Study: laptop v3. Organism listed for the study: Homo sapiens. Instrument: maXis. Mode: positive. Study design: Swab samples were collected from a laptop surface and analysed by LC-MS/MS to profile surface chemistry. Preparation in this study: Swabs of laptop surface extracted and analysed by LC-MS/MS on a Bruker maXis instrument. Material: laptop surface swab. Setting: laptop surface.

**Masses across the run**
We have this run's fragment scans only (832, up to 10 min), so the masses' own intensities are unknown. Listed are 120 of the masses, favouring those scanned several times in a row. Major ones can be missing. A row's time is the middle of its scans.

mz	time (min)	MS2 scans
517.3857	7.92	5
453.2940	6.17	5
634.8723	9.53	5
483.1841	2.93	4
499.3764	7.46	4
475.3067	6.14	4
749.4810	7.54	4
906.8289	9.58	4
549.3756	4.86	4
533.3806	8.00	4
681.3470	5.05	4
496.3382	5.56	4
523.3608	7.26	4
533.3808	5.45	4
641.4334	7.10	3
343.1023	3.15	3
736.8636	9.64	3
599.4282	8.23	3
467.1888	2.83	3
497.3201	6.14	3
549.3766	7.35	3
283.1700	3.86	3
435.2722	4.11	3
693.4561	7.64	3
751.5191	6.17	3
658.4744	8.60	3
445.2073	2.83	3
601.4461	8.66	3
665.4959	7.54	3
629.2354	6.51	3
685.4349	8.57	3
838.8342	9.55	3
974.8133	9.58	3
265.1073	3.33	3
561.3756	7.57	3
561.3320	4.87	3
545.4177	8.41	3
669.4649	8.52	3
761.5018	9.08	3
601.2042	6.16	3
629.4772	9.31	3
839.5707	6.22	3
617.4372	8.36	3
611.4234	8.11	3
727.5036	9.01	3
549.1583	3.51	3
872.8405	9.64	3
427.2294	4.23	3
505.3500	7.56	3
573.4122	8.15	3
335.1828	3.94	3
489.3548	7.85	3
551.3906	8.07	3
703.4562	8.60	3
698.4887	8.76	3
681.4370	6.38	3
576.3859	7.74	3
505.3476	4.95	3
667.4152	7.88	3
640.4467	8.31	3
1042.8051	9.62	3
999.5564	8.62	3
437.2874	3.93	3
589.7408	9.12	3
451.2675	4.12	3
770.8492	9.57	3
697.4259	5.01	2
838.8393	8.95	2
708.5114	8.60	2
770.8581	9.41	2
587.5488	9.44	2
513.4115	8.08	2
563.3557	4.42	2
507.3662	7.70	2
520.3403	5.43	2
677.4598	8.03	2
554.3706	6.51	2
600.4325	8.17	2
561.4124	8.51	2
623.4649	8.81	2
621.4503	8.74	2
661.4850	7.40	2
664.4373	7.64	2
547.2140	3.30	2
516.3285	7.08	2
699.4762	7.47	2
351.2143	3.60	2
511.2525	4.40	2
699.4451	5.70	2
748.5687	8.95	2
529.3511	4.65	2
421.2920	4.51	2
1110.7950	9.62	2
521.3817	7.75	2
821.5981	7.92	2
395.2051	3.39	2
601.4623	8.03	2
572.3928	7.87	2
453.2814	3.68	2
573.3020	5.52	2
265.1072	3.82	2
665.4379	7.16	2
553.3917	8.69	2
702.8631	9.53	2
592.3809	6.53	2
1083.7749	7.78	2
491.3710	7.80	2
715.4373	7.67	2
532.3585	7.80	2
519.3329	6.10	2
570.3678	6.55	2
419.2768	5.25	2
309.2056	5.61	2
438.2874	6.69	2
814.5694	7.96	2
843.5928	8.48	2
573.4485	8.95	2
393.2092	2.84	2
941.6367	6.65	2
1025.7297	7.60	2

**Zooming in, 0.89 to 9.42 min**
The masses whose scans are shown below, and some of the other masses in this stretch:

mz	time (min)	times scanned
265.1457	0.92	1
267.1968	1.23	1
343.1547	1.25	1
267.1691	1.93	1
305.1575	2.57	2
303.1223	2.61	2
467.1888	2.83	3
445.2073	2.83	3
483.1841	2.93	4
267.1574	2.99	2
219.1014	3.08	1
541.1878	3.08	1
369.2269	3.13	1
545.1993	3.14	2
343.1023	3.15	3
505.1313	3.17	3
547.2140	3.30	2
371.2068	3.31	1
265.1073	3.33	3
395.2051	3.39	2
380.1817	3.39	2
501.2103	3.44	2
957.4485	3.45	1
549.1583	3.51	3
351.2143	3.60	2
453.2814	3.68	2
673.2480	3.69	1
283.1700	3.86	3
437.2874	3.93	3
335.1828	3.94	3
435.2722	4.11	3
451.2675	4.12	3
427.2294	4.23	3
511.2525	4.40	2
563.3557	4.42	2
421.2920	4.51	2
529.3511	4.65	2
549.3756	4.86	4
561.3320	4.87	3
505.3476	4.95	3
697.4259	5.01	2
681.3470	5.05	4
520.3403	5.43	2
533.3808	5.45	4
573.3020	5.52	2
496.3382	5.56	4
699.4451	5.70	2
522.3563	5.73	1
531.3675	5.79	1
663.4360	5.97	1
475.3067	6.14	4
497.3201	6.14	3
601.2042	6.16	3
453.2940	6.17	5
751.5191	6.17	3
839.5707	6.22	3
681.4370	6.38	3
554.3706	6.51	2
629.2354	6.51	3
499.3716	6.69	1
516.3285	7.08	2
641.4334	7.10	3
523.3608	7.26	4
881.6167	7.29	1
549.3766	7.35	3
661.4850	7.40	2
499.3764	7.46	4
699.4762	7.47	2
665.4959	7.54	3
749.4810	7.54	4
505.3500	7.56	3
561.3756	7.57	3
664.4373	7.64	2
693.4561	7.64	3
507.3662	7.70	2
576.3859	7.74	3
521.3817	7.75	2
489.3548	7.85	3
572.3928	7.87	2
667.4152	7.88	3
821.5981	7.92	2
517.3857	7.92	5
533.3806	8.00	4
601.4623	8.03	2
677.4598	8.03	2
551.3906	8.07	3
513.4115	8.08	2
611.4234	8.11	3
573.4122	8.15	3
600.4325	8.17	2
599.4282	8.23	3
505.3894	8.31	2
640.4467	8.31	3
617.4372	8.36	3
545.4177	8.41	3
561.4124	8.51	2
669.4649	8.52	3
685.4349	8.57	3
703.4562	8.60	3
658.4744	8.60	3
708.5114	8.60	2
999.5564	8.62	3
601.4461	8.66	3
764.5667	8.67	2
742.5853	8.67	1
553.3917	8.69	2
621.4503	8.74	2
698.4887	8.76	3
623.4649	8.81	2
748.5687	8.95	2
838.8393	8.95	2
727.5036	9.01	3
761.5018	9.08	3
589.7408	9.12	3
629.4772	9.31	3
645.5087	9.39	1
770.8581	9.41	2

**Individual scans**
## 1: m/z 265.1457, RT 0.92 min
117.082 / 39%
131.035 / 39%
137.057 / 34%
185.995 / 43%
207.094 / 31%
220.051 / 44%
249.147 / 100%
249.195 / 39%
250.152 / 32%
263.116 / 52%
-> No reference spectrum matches. Formula: undetermined.

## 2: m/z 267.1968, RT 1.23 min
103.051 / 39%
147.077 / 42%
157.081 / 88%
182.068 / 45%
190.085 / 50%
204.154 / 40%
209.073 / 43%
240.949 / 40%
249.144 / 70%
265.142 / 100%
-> Best ion formula, uncertain: C16H27O3+. The call may need more than this one scan. Much of the strong signal is not assigned to this ion.

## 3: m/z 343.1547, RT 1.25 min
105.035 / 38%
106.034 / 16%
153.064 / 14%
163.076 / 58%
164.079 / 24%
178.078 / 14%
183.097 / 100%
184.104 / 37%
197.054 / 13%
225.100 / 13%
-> Best ion formula, uncertain: C20H23O5+. Much of the strong signal is not assigned to this ion.

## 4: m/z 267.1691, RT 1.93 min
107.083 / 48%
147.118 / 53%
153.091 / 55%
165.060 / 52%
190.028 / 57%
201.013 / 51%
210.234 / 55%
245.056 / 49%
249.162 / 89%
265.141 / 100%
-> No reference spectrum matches. Formula: undetermined.

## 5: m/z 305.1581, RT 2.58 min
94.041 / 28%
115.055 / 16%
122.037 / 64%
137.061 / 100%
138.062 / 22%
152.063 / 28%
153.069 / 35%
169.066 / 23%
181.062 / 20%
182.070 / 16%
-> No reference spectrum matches. Formula: undetermined. By mass alone: 137.061 C8H9O2+, 115.055 C9H7+.

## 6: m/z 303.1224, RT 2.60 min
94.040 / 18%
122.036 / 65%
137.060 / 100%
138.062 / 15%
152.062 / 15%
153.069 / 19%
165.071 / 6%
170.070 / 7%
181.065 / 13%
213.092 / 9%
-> C17H19O5+; most likely C17H18O5 as [M+H]+. No structure assigned. (p = 0.83).
Peaks: 122.036 = C7H6O2+•; 137.060 = C8H9O2+; 152.062 = C12H8+•; 153.069 = C12H9+; 181.065 = C13H9O+

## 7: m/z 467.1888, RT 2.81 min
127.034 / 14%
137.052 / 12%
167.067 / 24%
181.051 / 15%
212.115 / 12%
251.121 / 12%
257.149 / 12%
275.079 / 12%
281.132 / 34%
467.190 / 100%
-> Ion formula C21H32NaO10+; adduct and structure open. This ion alone may not settle the call.

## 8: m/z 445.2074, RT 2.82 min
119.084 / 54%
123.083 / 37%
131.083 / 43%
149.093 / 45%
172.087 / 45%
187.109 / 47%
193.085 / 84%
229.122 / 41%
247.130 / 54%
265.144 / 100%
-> Likely dihydrophaseic acid 4-O-glucoside, CC(C=CC1(O)C2(C)COC1(C)CC(OC1OC(CO)C(O)C(O)C1O)C2)=CC(=O)O or a close isomer (C21H32O10, [M+H]+). Much of the strong signal is not assigned to this ion.

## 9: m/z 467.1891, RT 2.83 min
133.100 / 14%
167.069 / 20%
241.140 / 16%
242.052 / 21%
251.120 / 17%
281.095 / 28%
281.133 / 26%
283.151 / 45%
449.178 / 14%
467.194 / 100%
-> Comes out with scan 8, and together they fit one molecule, C21H32O10, as [M+H]+ there and [M+Na]+ here. Going by this scan only: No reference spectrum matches. Formula: undetermined. Neutral losses: H2O to 449.178. By mass alone: 133.100 C10H13+.

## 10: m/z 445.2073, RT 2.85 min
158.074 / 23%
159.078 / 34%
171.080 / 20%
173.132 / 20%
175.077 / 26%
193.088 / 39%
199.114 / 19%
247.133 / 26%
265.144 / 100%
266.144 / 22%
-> Ion formula C21H33O10+; adduct and structure open. A better scan would help confirm this.

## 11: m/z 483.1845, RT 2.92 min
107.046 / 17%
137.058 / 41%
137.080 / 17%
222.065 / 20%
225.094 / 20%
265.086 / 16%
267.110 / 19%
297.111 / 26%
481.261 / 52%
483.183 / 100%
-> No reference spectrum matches. Formula: undetermined.

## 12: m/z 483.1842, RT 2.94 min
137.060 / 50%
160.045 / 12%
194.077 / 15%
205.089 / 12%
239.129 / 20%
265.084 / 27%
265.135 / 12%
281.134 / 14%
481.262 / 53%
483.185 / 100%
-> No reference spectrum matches. Formula: undetermined.

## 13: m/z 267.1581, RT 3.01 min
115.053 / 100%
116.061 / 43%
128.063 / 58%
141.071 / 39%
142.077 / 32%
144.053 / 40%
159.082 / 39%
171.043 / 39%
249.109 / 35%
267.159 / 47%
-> C15H23O4+; most likely C15H22O4 as [M+H]+. No structure assigned. Much of the strong signal is not assigned to this ion.

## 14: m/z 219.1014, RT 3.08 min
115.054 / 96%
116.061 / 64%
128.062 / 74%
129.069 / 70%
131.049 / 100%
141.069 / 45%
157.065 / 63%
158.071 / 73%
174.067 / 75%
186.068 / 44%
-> Ion formula C13H15O3+; adduct and structure open. (p = 1.00).
Peaks: 115.054 = C9H7+; 116.061 = C9H8+•; 128.062 = C10H8+•; 129.069 = C10H9+ (C3H6O3 lost); 131.049 = C9H7O+ (C4H8O2 lost); 141.069 = C11H9+ (C2H6O3 lost); 157.065 = C11H9O+ (C2H6O2 lost); 174.067 = C11H10O2+•; 186.068 = C12H10O2+•

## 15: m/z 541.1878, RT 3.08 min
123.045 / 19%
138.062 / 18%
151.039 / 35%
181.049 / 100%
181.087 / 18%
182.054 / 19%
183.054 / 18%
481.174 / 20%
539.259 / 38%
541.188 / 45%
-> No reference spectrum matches. Formula: undetermined. By mass alone: 123.045 C7H7O2+.

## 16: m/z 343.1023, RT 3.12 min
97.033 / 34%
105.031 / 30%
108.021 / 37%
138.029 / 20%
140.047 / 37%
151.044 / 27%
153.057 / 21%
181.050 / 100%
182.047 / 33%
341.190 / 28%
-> Ion formula C15H19O9+; adduct and structure open. A better scan would help confirm this. Much of the strong signal is not assigned to this ion.

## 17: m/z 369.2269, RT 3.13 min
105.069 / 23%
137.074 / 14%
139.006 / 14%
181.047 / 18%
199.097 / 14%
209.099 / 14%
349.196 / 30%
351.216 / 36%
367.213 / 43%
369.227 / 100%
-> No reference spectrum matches. Formula: undetermined. Neutral losses: H2O to 351.216.

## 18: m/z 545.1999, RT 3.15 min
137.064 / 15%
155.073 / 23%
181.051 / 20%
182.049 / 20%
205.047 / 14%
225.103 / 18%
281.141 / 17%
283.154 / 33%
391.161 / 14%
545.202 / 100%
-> Best ion formula, uncertain: C26H34NaO11+. A better scan would help confirm this.

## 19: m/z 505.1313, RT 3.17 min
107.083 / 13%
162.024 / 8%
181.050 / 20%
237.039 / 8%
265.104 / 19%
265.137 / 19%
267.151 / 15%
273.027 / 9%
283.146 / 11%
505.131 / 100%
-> Best ion formula, uncertain: C22H26NaO12+. A better scan would help confirm this.

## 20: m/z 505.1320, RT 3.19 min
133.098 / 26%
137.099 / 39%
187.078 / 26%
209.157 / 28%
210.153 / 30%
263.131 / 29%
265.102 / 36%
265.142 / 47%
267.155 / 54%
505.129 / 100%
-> Best ion formula, uncertain: C22H26NaO12+. A better scan would help confirm this.

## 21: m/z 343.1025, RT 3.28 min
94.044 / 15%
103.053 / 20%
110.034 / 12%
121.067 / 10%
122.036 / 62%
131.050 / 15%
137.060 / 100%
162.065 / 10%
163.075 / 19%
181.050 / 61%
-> Best ion formula, uncertain: C15H19O9+. A better scan would help confirm this. (p = 0.88).
Peaks: 103.053 = C8H7+; 122.036 = C7H6O2+•; 131.050 = C9H7O+; 137.060 = C8H9O2+; 163.075 = C10H11O2+; 181.050 = C9H9O4+

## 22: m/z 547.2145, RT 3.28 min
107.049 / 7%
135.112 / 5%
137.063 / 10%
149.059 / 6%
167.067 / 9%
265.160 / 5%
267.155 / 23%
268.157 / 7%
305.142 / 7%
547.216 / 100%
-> Best ion formula, uncertain: C26H36NaO11+. This ion alone may not settle the call.

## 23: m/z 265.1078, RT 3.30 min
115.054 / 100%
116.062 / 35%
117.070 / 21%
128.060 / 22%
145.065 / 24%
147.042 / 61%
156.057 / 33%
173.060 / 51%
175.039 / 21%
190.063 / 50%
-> C14H17O5+; most likely C14H16O5 as [M+H]+. No structure assigned. (p = 0.75).
Chance of each structure for C14H16O5 [M+H]+: 10% COC(=O)C=CC=Cc1cc(OC)c(O)c(OC)c1; 90% not listed
Peaks: 115.054 = C9H7+; 116.062 = C9H8+•; 117.070 = C9H9+; 145.065 = C10H9O+; 156.057 = C11H8O+•; 173.060 = C11H9O2+ (C3H8O3 lost); 175.039 = C10H7O3+ (C4H10O2 lost); 190.063 = C11H10O3+•

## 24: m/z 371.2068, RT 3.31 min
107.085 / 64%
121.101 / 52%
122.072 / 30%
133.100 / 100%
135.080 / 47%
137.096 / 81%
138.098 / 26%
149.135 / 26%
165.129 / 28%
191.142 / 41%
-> Ion formula C19H31O7+; adduct and structure open. (p = 0.98).
Peaks: 107.085 = C8H11+; 121.101 = C9H13+; 122.072 = C8H10O+•; 133.100 = C10H13+; 135.080 = C9H11O+; 137.096 = C9H13O+; 191.142 = C13H19O+

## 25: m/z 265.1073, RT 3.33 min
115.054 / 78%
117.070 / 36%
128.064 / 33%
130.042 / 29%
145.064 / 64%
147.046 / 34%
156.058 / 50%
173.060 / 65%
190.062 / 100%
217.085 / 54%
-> C14H17O5+; most likely C14H16O5 as [M+H]+. No structure assigned. (p = 0.75).
Chance of each structure for C14H16O5 [M+H]+: 10% COC(=O)C=CC=Cc1cc(OC)c(O)c(OC)c1; 90% not listed
Peaks: 115.054 = C9H7+; 117.070 = C9H9+; 130.042 = C9H6O+•; 145.064 = C10H9O+; 173.060 = C11H9O2+ (C3H8O3 lost); 190.062 = C11H10O3+•; 217.085 = C13H13O3+ (CH4O2 lost)

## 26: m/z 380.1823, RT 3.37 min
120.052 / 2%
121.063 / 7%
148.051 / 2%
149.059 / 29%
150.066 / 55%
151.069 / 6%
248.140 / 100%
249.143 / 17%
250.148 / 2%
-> Likely CCCCCC(=O)Cc1cnc2ccn(C3OC(CO)C(O)C3O)c(=O)n12 (C18H25N3O6, [M+H]+). (p = 0.74).
Chance of each structure for C18H25N3O6 [M+H]+: 74% CCCCCC(=O)Cc1cnc2ccn(C3OC(CO)C(O)C3O)c(=O)n12; 26% not listed
Peaks: 149.059 = C9H9O2+; 150.066 = C7H8N3O+; 248.140 = C13H18N3O2+

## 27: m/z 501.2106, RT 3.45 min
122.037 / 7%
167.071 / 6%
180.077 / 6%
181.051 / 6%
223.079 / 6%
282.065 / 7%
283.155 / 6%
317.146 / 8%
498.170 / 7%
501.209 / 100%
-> Best ion formula, uncertain: C25H34NaO9+. This ion alone may not settle the call.

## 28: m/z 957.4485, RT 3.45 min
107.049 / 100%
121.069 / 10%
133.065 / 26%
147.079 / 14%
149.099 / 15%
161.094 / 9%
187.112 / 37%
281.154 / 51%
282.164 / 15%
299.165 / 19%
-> [2M+H]+ of C25H34O9; a weak lead is OCC1OC(OC(CCc2ccc(O)cc2)CC(O)CCc2ccc(O)cc2)C(O)C(O)C1O or something close to it. This ion alone may not settle the call. (p = 0.54).
Peaks: 107.049 = C7H7O+; 133.065 = C9H9O+; 187.112 = C13H15O+; 281.154 = C19H21O2+; 299.165 = C19H23O3+

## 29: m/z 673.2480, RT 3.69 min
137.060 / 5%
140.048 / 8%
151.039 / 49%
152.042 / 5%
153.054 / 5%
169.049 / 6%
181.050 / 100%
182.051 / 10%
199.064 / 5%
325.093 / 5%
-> Ion formula C34H41O14+; adduct and structure open. (p = 0.97).
Peaks: 137.060 = C8H9O2+; 151.039 = C8H7O3+; 153.054 = C8H9O3+; 169.049 = C8H9O4+; 181.050 = C9H9O4+; 325.093 = C15H17O8+

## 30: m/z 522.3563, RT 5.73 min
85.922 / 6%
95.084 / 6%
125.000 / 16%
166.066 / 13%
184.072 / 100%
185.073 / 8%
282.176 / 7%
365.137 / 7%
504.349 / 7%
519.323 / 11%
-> Ion formula C26H53NO7P+; adduct and structure open. (p = 0.98). Class: Glycerophospholipids.
Peaks: 125.000 = C2H6O4P+; 184.072 = C5H15NO4P+

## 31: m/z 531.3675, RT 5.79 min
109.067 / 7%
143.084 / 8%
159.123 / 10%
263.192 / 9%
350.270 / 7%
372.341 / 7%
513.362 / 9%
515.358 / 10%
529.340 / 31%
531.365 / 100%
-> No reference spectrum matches. Formula: undetermined. By mass alone: 159.123 C6H15N4O+.

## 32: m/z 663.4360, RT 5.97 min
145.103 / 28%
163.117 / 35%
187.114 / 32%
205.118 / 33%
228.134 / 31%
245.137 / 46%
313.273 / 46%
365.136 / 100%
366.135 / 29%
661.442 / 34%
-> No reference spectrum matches. Formula: undetermined.

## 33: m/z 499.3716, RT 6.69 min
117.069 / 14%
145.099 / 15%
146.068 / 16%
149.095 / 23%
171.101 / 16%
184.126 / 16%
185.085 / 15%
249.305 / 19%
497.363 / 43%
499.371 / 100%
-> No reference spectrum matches. Formula: undetermined. By mass alone: 117.069 C9H9+.

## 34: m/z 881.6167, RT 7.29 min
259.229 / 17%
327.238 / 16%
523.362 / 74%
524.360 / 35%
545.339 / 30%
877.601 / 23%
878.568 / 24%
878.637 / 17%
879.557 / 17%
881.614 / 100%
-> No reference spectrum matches. Formula: undetermined.

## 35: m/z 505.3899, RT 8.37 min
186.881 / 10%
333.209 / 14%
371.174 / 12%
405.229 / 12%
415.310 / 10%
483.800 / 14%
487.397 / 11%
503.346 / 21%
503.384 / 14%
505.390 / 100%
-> Best ion formula, uncertain: C31H53O5+. A better scan would help confirm this.

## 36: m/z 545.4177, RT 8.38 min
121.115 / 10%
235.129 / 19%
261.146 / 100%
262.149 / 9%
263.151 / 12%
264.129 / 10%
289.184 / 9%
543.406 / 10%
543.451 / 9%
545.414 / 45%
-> C32H58NaO5+; most likely C32H58O5 as [M+Na]+. No structure assigned. A better scan would help confirm this. (p = 0.82).
Peaks: 235.129 = C12H20NaO3+; 261.146 = C14H22NaO3+; 545.414 = precursor

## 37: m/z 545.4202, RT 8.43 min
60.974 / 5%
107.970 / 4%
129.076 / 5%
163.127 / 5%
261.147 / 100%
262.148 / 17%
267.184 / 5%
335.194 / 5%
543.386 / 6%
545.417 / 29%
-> Best ion formula, uncertain: C32H58NaO5+. A better scan would help confirm this. (p = 0.72)

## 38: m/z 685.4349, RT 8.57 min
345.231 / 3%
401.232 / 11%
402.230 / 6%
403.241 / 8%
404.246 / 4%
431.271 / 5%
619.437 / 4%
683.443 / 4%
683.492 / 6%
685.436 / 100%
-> Ion formula C42H63NaO4P+; adduct and structure open. This ion alone may not settle the call.

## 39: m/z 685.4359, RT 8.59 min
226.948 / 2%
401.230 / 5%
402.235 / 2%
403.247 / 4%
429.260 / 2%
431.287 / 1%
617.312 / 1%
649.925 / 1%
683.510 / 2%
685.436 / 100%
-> Best ion formula, uncertain: C42H63NaO4P+. This ion alone may not settle the call.

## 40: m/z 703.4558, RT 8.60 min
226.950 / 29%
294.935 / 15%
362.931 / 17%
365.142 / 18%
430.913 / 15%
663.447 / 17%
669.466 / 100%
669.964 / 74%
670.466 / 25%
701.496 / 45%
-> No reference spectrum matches. Formula: undetermined. Neutral losses: H2S to 669.466.

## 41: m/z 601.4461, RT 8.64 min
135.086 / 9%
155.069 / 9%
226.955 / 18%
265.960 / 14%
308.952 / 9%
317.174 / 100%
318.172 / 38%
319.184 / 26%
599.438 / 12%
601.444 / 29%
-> Best ion formula, uncertain: C37H61O6+.

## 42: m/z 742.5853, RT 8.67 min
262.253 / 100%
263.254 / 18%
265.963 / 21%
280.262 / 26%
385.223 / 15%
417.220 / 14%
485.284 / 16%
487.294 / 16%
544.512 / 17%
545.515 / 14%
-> Likely the lipid HexCer 36:2;O3 (C42H79NO9, [M+H]+). (p = 0.75).
Peaks: 262.253 = C18H32N+; 280.262 = C18H34NO+; 385.223 = C20H33O7+; 544.512 = C36H66NO2+; 545.515 = C33H69O5+

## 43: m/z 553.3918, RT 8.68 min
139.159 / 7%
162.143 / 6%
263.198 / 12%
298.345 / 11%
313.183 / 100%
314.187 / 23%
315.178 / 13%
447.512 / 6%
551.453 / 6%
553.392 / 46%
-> Best ion formula, uncertain: C30H58NaO5S+. A better scan would help confirm this. (p = 0.66).
Chance of each structure for C30H58O5S [M+Na]+: 24% Didodecyl 3,3'-sulphinylbispropionate, CCCCCCCCCCCCOC(=O)CC[S+]([O-])CCC(=O)OCCCCCCCCCCCC; 76% not listed
Peaks: 263.198 = C15H28NaO2+; 313.183 = C17H29O3S+; 553.392 = precursor

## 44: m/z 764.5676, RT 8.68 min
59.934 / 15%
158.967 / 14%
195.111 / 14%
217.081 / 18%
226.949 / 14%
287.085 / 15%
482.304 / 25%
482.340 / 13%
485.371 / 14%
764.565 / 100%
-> Appears at about the same time as scan 42, and together they fit one molecule, C42H79NO9, as [M+H]+ there and [M+Na]+ here. The ion is then C42H79NNaO9+.

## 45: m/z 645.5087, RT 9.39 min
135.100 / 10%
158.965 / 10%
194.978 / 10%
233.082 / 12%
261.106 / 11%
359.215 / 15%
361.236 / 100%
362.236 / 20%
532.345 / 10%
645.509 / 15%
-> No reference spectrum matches. Formula: undetermined.

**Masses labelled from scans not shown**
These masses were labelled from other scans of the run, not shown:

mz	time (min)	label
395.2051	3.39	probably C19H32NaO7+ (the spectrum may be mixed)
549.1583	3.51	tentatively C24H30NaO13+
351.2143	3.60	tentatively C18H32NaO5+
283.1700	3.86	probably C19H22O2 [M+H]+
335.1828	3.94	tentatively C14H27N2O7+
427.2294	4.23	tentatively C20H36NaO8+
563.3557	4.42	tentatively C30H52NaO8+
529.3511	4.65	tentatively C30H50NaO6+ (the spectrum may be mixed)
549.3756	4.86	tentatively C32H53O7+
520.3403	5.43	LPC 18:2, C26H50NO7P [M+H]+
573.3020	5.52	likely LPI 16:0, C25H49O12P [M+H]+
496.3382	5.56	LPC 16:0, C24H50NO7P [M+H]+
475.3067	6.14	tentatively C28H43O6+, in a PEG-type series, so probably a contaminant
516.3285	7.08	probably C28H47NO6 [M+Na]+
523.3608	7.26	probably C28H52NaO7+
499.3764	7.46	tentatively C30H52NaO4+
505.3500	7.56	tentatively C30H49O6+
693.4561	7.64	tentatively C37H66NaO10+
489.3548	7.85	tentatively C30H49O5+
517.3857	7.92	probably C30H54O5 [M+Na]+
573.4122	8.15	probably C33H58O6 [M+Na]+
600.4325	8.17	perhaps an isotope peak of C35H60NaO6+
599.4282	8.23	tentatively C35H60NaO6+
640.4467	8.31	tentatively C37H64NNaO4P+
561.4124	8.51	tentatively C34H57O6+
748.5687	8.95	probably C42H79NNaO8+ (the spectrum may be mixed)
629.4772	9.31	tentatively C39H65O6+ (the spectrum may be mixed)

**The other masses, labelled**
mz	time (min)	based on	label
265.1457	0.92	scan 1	unassigned
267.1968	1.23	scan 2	tentatively C16H27O3+ (the spectrum may be mixed)
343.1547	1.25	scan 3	tentatively C20H23O5+ (the spectrum may be mixed)
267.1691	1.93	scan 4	unassigned
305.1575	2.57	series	probably an ethoxylated polymer, in a series with steps of C2H4O
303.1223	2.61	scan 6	probably C17H18O5 [M+H]+
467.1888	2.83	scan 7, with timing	probably [M+Na]+ of the molecule that gives 445.2073 (likely dihydrophaseic acid 4-O-glucoside or an isomer)
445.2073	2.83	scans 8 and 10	likely dihydrophaseic acid 4-O-glucoside or an isomer, C21H32O10 [M+H]+ (the spectrum may be mixed)
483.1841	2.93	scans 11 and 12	unassigned
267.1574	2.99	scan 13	probably C15H22O4 [M+H]+ (the spectrum may be mixed)
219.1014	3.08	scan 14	C13H15O3+
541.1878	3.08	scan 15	unassigned
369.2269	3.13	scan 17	unassigned
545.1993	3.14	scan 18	tentatively C26H34NaO11+
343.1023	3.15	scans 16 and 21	probably C15H19O9+ (the spectrum may be mixed)
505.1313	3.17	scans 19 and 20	tentatively C22H26NaO12+
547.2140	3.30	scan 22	tentatively C26H36NaO11+
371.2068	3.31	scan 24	C19H31O7+
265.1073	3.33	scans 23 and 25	probably C14H16O5 [M+H]+
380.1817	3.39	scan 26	likely CCCCCC(=O)Cc1cnc2ccn(C3OC(CO)C(O)C3O)c(=O)n12, C18H25N3O6 [M+H]+
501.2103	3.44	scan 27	tentatively C25H34NaO9+
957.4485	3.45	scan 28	tentatively OCC1OC(OC(CCc2ccc(O)cc2)CC(O)CCc2ccc(O)cc2)C(O)C(O)C1O or an isomer, C25H34O9 [2M+H]+
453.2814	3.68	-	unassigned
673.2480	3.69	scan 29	C34H41O14+
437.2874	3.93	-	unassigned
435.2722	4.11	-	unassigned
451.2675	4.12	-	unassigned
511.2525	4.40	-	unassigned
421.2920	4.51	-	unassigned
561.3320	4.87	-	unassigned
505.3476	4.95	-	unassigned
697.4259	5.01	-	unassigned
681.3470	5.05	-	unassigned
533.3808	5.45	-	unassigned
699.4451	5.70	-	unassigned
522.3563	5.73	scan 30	C26H53NO7P+
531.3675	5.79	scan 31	unassigned
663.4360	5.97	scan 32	unassigned
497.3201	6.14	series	probably an ethoxylated polymer, in a series with steps of C2H4O
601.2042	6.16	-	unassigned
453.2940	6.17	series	probably an ethoxylated polymer, in a series with steps of C2H4O
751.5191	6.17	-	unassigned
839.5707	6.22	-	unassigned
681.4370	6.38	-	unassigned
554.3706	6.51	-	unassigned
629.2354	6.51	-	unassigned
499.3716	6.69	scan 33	unassigned
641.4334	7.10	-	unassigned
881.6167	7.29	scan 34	unassigned
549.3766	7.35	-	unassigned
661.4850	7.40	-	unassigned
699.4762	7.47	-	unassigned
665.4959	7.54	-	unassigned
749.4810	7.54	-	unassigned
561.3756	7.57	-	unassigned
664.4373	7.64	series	probably an ethoxylated polymer, in a series with steps of C2H4O
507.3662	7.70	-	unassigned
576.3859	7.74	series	probably an ethoxylated polymer, in a series with steps of C2H4O
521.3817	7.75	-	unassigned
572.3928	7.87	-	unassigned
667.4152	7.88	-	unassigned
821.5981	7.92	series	probably an ethoxylated polymer, in a series with steps of C2H4O
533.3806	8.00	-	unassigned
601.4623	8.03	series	probably an ethoxylated polymer, in a series with steps of C2H4O
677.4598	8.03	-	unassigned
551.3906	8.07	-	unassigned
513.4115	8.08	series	probably an ethoxylated polymer, in a series with steps of C2H4O
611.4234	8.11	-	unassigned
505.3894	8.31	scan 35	tentatively C31H53O5+
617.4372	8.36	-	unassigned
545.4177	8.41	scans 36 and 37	probably C32H58O5 [M+Na]+
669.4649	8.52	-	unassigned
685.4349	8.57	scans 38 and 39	probably C42H63NaO4P+
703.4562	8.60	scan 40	unassigned
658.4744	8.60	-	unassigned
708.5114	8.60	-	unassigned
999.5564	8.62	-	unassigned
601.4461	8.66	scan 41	tentatively C37H61O6+
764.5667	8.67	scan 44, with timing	probably [M+Na]+ of the molecule that gives 742.5853 (likely HexCer 36:2;O3)
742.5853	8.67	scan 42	likely HexCer 36:2;O3, C42H79NO9 [M+H]+
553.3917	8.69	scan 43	tentatively C30H58NaO5S+
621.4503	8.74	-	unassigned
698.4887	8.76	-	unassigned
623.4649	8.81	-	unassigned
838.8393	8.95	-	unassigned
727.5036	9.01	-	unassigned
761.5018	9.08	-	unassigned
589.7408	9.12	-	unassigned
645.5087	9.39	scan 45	unassigned
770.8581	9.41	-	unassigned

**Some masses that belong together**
- At 2.83 min, 2 masses probably come from one molecule, likely dihydrophaseic acid 4-O-glucoside or an isomer (C21H32O10): 445.2073 [M+H]+ and 467.1888 [M+Na]+.
- At 8.67 min, 2 masses probably come from one molecule, likely HexCer 36:2;O3 (C42H79NO9): 742.5853 [M+H]+ and 764.5667 [M+Na]+.